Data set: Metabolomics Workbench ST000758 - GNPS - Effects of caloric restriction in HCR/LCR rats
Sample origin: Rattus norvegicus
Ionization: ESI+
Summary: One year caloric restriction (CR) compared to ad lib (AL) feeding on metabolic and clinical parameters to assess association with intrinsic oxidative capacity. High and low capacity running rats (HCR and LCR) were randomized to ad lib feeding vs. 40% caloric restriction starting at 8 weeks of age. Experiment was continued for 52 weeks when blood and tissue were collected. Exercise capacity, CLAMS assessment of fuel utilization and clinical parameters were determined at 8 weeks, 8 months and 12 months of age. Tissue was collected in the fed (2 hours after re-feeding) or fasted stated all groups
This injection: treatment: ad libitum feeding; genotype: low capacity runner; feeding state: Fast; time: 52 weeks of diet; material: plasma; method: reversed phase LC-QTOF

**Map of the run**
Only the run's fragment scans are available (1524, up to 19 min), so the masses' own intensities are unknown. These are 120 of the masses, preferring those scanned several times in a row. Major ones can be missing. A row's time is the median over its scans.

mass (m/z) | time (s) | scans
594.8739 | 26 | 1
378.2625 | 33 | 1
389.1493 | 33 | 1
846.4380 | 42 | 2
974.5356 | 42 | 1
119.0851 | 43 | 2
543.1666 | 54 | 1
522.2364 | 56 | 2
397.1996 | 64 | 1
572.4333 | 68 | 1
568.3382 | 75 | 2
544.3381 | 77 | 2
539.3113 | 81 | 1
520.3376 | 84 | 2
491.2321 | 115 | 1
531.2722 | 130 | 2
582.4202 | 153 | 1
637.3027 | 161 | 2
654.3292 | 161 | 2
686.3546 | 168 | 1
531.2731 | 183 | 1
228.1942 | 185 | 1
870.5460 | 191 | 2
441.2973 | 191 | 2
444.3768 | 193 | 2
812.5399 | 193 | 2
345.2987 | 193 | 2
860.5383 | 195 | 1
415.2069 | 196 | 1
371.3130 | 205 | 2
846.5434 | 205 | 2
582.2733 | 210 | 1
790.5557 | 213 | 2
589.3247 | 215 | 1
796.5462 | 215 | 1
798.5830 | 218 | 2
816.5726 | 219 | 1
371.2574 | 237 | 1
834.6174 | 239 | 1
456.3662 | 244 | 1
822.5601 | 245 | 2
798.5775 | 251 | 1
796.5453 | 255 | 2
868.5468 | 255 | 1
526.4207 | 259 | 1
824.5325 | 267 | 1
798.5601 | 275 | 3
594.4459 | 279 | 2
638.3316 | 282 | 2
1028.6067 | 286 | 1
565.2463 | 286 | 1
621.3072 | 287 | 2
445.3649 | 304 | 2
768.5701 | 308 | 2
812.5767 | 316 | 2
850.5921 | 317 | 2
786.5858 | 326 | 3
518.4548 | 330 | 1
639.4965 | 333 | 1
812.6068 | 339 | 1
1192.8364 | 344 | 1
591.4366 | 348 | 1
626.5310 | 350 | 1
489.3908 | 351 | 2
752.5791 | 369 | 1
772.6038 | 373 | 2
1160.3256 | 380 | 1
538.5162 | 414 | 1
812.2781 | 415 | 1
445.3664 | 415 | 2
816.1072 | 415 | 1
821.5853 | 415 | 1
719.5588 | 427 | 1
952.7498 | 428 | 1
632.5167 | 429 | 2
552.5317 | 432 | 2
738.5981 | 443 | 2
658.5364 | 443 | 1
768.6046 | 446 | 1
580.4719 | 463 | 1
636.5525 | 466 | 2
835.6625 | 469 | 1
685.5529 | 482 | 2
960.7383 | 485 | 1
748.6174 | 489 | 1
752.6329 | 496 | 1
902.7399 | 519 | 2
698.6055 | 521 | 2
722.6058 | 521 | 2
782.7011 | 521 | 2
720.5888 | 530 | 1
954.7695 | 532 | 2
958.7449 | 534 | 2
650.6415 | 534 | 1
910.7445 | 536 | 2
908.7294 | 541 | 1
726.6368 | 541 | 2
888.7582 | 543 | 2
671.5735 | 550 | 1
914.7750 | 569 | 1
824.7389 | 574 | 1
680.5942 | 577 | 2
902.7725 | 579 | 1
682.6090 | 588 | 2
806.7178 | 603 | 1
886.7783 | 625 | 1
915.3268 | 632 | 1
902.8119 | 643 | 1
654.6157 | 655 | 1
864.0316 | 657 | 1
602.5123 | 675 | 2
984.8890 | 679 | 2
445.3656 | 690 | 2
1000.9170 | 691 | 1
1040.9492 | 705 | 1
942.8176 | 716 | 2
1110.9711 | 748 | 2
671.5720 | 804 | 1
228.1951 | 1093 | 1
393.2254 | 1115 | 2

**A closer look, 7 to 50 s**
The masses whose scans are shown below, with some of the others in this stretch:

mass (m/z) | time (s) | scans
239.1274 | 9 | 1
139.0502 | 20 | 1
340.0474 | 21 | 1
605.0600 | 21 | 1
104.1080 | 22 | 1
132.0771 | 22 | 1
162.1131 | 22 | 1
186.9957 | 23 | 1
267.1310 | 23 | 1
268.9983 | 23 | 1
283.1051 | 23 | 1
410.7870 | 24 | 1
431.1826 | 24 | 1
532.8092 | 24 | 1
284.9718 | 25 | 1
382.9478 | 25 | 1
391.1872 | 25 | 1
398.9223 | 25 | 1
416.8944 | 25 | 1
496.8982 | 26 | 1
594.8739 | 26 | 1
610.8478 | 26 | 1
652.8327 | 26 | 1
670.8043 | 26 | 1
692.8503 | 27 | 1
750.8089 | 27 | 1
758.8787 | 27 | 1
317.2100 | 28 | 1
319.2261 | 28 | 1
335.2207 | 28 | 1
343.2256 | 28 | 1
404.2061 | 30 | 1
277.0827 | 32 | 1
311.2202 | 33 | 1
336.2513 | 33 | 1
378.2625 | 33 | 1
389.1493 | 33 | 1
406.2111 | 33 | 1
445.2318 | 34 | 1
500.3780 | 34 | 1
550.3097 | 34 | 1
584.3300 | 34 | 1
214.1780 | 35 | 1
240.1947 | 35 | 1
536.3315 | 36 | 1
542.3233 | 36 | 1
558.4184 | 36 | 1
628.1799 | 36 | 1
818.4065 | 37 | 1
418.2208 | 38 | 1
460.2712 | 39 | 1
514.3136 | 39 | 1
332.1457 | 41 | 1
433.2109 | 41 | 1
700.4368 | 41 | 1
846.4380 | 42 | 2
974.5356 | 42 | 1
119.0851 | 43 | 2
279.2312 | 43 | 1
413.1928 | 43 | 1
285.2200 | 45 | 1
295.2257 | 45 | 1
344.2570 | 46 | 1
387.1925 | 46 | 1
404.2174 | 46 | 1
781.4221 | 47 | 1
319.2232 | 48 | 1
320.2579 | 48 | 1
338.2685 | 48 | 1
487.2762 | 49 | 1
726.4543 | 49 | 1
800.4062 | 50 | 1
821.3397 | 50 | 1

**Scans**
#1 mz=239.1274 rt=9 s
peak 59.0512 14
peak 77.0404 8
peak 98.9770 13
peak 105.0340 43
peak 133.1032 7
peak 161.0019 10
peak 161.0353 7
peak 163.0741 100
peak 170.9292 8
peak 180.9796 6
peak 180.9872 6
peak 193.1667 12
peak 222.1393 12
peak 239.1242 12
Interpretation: The ion is C13H19O4+. This scan alone may not settle the call.

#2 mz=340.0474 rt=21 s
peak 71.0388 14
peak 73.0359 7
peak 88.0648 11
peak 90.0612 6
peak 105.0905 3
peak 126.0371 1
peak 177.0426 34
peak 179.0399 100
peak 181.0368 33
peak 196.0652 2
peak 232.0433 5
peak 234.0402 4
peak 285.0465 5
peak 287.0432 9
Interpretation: Tentative formulas, best first: C14H14NO7S+, score 0.59. Top candidate: [M+H]+ of C14H13NO7S.

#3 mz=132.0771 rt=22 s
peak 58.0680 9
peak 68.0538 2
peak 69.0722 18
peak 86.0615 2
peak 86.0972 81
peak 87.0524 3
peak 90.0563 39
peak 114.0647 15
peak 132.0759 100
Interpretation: Best ion formula, uncertain: C4H10N3O2+. This scan alone may not settle the call.

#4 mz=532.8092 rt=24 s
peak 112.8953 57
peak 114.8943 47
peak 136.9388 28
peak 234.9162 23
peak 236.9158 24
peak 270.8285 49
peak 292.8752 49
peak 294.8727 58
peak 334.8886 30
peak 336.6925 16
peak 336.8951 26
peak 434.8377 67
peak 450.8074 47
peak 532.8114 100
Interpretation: Reads as inorganic or metal-containing ion.

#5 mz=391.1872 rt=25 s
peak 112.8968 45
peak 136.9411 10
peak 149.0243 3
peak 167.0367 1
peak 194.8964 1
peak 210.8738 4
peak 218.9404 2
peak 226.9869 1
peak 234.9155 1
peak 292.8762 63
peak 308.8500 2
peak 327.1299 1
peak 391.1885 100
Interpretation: Best ion formula, uncertain: C20H32KO5+. Another ion of the same compound would help confirm this. Some main peaks are unassigned, so the spectrum may be mixed.

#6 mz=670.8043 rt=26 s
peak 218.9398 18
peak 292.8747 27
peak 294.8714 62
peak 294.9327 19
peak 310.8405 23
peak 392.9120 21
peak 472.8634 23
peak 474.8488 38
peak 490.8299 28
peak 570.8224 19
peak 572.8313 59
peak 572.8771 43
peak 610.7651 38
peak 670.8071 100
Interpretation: Reads as inorganic or metal-containing ion. This scan alone may not settle the call.

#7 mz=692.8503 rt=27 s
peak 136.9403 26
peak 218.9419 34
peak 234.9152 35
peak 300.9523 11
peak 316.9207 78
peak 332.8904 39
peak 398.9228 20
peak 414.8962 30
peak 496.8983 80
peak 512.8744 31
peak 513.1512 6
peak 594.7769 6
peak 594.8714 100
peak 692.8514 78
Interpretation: Reads as inorganic or metal-containing ion.

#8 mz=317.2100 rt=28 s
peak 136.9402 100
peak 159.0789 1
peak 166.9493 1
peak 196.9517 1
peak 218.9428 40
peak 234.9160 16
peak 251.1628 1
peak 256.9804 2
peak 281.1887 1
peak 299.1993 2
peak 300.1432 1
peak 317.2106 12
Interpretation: Best ion formula, uncertain: C20H29O3+. This scan alone may not settle the call. Some main peaks are unassigned, so the spectrum may be mixed.

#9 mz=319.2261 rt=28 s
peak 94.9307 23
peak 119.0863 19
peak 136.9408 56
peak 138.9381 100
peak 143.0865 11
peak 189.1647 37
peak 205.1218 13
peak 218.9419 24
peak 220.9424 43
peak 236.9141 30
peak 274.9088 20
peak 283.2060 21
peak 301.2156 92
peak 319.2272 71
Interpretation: Best ion formula, uncertain: C20H31O3+.

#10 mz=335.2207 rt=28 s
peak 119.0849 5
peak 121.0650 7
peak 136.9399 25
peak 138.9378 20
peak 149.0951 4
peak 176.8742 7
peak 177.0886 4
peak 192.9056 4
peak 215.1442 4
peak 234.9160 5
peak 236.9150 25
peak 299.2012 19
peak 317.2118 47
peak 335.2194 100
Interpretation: Assigned product ions: 317.2118 C20H29O3+, 299.2012 C20H27O2+. Best ion formula, uncertain: C20H31O4+.

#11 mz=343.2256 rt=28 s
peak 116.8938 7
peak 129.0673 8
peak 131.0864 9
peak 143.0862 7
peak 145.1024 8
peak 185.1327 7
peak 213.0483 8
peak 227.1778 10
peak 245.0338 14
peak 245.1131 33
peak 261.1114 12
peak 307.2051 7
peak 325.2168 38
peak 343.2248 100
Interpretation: The ion is C22H31O3+.

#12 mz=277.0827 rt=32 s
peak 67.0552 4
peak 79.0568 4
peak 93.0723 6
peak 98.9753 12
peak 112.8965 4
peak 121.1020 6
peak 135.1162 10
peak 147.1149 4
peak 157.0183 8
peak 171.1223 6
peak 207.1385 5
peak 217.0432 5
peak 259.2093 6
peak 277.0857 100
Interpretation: Low-mass fragments fit 121.1020 C9H13+, 67.0552 C5H7+.

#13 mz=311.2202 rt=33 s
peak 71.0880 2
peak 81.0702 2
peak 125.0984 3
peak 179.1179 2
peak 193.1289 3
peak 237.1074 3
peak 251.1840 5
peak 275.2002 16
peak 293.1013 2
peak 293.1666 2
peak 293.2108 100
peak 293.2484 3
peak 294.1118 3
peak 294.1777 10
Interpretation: A weak lead: FA 18:3;O2, C18H30O4, [M+H]+. This scan alone may not settle the call.

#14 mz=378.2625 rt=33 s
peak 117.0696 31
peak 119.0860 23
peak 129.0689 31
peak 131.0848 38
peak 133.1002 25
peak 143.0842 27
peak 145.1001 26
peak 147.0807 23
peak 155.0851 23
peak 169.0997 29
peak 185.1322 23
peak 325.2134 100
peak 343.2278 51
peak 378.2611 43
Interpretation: Tentatively Iloprost, CC#CCC(C)C(O)C=CC1C(O)CC2CC(=CCCCC(=O)O)CC21 (C22H32O4, [M+NH4]+).
Ranked candidates for C22H32O4 [M+NH4]+: Iloprost, CC#CCC(C)C(O)C=CC1C(O)CC2CC(=CCCCC(=O)O)CC21, p=53% | CC#CCC(C)C(O)C=CC1C(O)CC2CC3(CC21)CC3CCC(=O)O, p=5% | other, p=42%

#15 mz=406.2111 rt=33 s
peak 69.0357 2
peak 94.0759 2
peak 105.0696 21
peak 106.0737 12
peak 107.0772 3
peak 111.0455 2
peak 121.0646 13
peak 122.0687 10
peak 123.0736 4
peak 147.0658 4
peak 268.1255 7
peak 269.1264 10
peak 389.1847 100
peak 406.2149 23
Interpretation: Best ion formula, uncertain: C22H30NO6+. The selected precursor is its M+2 isotope peak.

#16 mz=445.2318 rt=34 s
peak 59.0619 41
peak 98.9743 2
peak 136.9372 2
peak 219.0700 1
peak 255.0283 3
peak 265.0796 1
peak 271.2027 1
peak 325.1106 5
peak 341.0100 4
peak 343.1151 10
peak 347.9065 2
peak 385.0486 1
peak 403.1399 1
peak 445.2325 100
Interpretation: The ion is C24H33N2O6+. Another ion of the same compound would help confirm this.

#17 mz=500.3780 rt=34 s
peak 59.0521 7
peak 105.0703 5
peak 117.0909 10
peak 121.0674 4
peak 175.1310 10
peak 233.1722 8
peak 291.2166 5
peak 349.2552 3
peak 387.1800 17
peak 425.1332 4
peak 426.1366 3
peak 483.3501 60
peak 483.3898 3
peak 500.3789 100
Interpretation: Tentatively PPG (8), CC(O)COC(C)COC(C)COC(C)COC(C)COC(C)COC(C)COC(C)CO or a related isomer (C24H50O9, [M+NH4]+). Class: Organooxygen compounds. This scan alone may not settle the call.
Ranked candidates for C24H50O9 [M+NH4]+: PPG (8), CC(O)COC(C)COC(C)COC(C)COC(C)COC(C)COC(C)COC(C)CO, p=18% | CC(O)COC(C)COC(C)COC(C)COCC(C)OCC(C)OCC(C)OCC(C)O, p=6% | OCCCOCCCOCCCOCCCOCCCOCCCOCCCOCCCO, p=5% | other, p=71%

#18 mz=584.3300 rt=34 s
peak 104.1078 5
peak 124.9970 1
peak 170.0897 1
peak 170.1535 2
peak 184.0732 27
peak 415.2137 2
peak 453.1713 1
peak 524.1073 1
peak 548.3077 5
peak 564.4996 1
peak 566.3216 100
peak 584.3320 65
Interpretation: A weak lead: LPC 22:6;O, C30H50NO8P, [M+H]+.

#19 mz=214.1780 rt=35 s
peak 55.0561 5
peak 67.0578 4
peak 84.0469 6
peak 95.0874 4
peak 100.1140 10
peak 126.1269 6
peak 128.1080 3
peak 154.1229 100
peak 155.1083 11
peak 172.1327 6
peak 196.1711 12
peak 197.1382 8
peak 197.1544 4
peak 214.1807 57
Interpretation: Fragments: 196.1711 C12H22NO+, 154.1229 C9H16NO+, 126.1269 C8H16N+. Likely formula C12H23NO2 ([M+H]+, ion C12H24NO2+).

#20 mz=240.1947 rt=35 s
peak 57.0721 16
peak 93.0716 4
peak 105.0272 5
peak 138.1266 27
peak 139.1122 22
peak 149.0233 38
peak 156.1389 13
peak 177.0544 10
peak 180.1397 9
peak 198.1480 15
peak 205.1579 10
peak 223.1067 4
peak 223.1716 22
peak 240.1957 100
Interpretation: Likely formula C14H25NO2 ([M+H]+, ion C14H26NO2+).

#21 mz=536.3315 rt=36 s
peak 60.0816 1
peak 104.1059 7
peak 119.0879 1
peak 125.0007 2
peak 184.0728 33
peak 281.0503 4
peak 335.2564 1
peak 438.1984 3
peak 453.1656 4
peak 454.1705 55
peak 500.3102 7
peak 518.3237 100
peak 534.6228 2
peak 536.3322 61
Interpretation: Assigned ions: 518.3237 C26H49NO7P+, 500.3102 C26H47NO6P+, 184.0728 C5H15NO4P+, 104.1059 C5H14NO+. A weak lead: LPC 18:2;O, C26H50NO8P, [M+H]+.

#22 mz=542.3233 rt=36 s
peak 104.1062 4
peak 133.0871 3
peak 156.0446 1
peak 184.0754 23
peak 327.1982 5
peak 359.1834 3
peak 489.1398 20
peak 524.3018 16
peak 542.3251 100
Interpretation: The ion is C28H49NO7P+. Class: Glycerophospholipids. This scan alone may not settle the call.

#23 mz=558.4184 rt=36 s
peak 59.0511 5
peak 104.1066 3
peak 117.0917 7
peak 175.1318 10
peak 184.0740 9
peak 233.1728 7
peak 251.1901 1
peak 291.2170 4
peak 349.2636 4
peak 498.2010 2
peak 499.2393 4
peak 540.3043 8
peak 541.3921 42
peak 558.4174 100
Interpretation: Tentatively PPG (9), CC(O)COC(C)COC(C)COC(C)COC(C)COC(C)COC(C)COC(C)COC(C)CO (C27H56O10, [M+NH4]+).
Ranked candidates for C27H56O10 [M+NH4]+: PPG (9), CC(O)COC(C)COC(C)COC(C)COC(C)COC(C)COC(C)COC(C)COC(C)CO, p=68% | other, p=32%

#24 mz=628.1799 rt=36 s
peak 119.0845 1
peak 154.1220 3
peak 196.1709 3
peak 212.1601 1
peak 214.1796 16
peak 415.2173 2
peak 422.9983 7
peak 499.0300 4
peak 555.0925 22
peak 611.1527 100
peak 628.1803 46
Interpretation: Tentative formulas, best first: C22H34N3O18+, score 0.54; C34H30NO11+, score 0.29. Assuming C22H34N3O18+: fragments: 611.1527 C22H31N2O18+, 555.0925 C18H23N2O18+.

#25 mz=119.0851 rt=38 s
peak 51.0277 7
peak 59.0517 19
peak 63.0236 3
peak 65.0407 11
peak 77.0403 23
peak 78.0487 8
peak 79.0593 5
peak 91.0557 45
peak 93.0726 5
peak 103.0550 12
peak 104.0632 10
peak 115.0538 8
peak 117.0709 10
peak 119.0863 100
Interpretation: Best ion formula, uncertain: C9H11+. May be an in-source fragment.

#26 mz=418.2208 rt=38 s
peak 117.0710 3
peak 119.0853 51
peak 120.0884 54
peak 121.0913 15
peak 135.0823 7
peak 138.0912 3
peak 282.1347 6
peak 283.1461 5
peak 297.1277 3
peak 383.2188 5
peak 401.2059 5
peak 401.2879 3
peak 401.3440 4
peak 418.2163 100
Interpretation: Low-mass fragments fit 119.0853 C9H11+, 117.0710 C9H9+.

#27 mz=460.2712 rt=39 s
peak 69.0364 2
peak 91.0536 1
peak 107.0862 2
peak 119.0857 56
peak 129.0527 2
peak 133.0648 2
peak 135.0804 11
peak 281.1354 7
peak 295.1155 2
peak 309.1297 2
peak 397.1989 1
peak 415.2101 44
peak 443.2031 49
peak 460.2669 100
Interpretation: Best ion formula, uncertain: C26H38NO6+.

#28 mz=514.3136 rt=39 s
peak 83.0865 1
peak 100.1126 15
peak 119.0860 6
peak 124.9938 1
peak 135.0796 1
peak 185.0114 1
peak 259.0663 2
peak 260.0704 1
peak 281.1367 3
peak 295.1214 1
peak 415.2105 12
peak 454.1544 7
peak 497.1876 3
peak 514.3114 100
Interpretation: Low-mass fragments fit 119.0860 C9H11+, 100.1126 C6H14N+, 83.0865 C6H11+.

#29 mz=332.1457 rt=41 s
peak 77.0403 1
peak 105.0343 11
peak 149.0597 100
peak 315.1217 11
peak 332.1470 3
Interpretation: [M+NH4]+ of C18H18O5, probably Diethylene glycol dibenzoate, O=C(OCCOCCOC(=O)c1ccccc1)c1ccccc1. Class: Benzene and substituted derivatives.
Ranked candidates for C18H18O5 [M+NH4]+: Diethylene glycol dibenzoate, O=C(OCCOCCOC(=O)c1ccccc1)c1ccccc1, p=87% | other, p=13%

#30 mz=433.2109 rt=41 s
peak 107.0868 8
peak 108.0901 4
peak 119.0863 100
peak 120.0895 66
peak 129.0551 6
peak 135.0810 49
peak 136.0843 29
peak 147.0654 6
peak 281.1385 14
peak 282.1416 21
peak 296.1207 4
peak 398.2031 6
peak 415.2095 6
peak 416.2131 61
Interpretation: Likely formula C24H30O7 ([M+H]+, ion C24H31O7+). The selected precursor is its M+2 isotope peak.

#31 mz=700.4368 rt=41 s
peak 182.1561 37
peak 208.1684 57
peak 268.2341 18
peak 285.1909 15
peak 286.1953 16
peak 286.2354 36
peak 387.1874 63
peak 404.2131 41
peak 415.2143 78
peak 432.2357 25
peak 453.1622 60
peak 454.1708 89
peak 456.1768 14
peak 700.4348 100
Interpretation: No annotation.

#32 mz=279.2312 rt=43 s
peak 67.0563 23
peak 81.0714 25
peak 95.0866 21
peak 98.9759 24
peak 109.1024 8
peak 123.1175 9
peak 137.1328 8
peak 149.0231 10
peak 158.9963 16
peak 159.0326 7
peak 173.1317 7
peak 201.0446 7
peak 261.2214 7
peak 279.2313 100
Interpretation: The ion is C18H31O2+.

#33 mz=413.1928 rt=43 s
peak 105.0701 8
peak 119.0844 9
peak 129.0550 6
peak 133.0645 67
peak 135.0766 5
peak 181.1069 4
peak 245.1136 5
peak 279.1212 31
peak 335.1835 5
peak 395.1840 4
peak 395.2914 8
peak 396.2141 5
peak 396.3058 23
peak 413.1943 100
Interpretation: Peaks explained: 395.1840 C24H27O5+, 279.1212 C15H19O5+, 133.0645 C9H9O+, 129.0550 C6H9O3+, 119.0844 C9H11+, 105.0701 C8H9+. Likely formula C24H28O6 ([M+H]+, ion C24H29O6+).

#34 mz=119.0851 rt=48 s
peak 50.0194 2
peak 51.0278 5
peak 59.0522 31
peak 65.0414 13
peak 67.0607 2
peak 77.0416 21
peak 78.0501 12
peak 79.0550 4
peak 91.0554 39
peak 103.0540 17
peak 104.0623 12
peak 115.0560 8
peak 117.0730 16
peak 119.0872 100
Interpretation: Precursor loses C2H4 to 91.0554. Low-mass fragments fit 103.0540 C8H7+, 91.0554 C7H7+.

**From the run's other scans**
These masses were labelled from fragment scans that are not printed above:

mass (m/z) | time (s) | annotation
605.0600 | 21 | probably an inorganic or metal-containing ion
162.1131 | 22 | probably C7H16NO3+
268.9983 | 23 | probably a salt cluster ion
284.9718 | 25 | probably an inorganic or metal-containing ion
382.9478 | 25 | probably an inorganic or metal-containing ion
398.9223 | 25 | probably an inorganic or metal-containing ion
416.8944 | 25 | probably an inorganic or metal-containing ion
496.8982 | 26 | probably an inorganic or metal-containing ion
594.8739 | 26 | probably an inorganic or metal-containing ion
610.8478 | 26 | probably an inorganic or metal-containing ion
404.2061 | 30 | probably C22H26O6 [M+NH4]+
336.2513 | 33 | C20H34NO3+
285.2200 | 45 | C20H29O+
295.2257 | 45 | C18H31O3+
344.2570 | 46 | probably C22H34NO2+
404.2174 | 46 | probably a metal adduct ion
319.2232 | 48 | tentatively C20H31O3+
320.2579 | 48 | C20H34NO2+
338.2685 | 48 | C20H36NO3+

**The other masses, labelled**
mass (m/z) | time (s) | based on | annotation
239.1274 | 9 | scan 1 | probably C13H19O4+
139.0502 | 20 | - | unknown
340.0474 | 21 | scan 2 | unknown
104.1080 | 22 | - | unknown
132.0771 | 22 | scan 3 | tentatively C4H10N3O2+
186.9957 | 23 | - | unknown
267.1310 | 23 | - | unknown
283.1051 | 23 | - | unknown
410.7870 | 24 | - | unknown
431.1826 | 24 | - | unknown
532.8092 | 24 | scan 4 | probably an inorganic or metal-containing ion
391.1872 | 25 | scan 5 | tentatively C20H32KO5+ (the spectrum may be mixed)
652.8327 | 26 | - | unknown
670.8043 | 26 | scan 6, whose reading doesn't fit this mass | unknown
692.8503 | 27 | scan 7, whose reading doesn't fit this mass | unknown
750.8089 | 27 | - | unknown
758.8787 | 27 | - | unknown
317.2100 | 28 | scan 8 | tentatively C20H29O3+ (the spectrum may be mixed)
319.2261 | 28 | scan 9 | tentatively C20H31O3+
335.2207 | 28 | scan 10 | tentatively C20H31O4+
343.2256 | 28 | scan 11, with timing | probably [M+H-H2O]+ of the molecule that gives 378.2625 (tentatively Iloprost)
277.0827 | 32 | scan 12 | unknown
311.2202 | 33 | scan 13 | tentatively FA 18:3;O2, C18H30O4 [M+H]+
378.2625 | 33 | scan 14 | tentatively Iloprost, C22H32O4 [M+NH4]+
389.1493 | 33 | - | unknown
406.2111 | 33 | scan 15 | perhaps an isotope peak of C22H30NO6+
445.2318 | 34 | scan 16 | probably C24H33N2O6+
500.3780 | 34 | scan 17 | tentatively PPG (8) or an isomer, C24H50O9 [M+NH4]+, usually a lab contaminant
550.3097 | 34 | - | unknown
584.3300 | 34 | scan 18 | tentatively LPC 22:6;O, C30H50NO8P [M+H]+
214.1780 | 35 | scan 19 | probably C12H23NO2 [M+H]+
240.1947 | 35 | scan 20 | probably C14H25NO2 [M+H]+
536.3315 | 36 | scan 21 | tentatively LPC 18:2;O, C26H50NO8P [M+H]+
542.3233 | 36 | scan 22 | probably C28H49NO7P+
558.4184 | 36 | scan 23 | tentatively PPG (9), C27H56O10 [M+NH4]+, usually a lab contaminant
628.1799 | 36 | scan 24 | unknown
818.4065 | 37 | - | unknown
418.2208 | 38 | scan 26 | unknown
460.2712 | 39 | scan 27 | tentatively C26H38NO6+
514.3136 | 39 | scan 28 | unknown
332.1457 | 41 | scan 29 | likely Diethylene glycol dibenzoate, C18H18O5 [M+NH4]+, usually a lab contaminant
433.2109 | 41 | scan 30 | perhaps an isotope peak of C24H31O7+
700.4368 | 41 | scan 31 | unknown
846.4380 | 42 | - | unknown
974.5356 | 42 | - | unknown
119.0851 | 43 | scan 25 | tentatively C9H11+
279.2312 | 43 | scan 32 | probably C18H31O2+
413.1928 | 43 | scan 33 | probably C24H28O6 [M+H]+
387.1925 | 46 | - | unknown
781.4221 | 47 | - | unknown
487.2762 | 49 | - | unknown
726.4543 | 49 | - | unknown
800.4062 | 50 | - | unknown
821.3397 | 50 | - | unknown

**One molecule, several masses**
- At 33 s, 2 masses probably come from one molecule, tentatively Iloprost (C22H32O4): 378.2625 [M+NH4]+ and 343.2256 [M+H-H2O]+.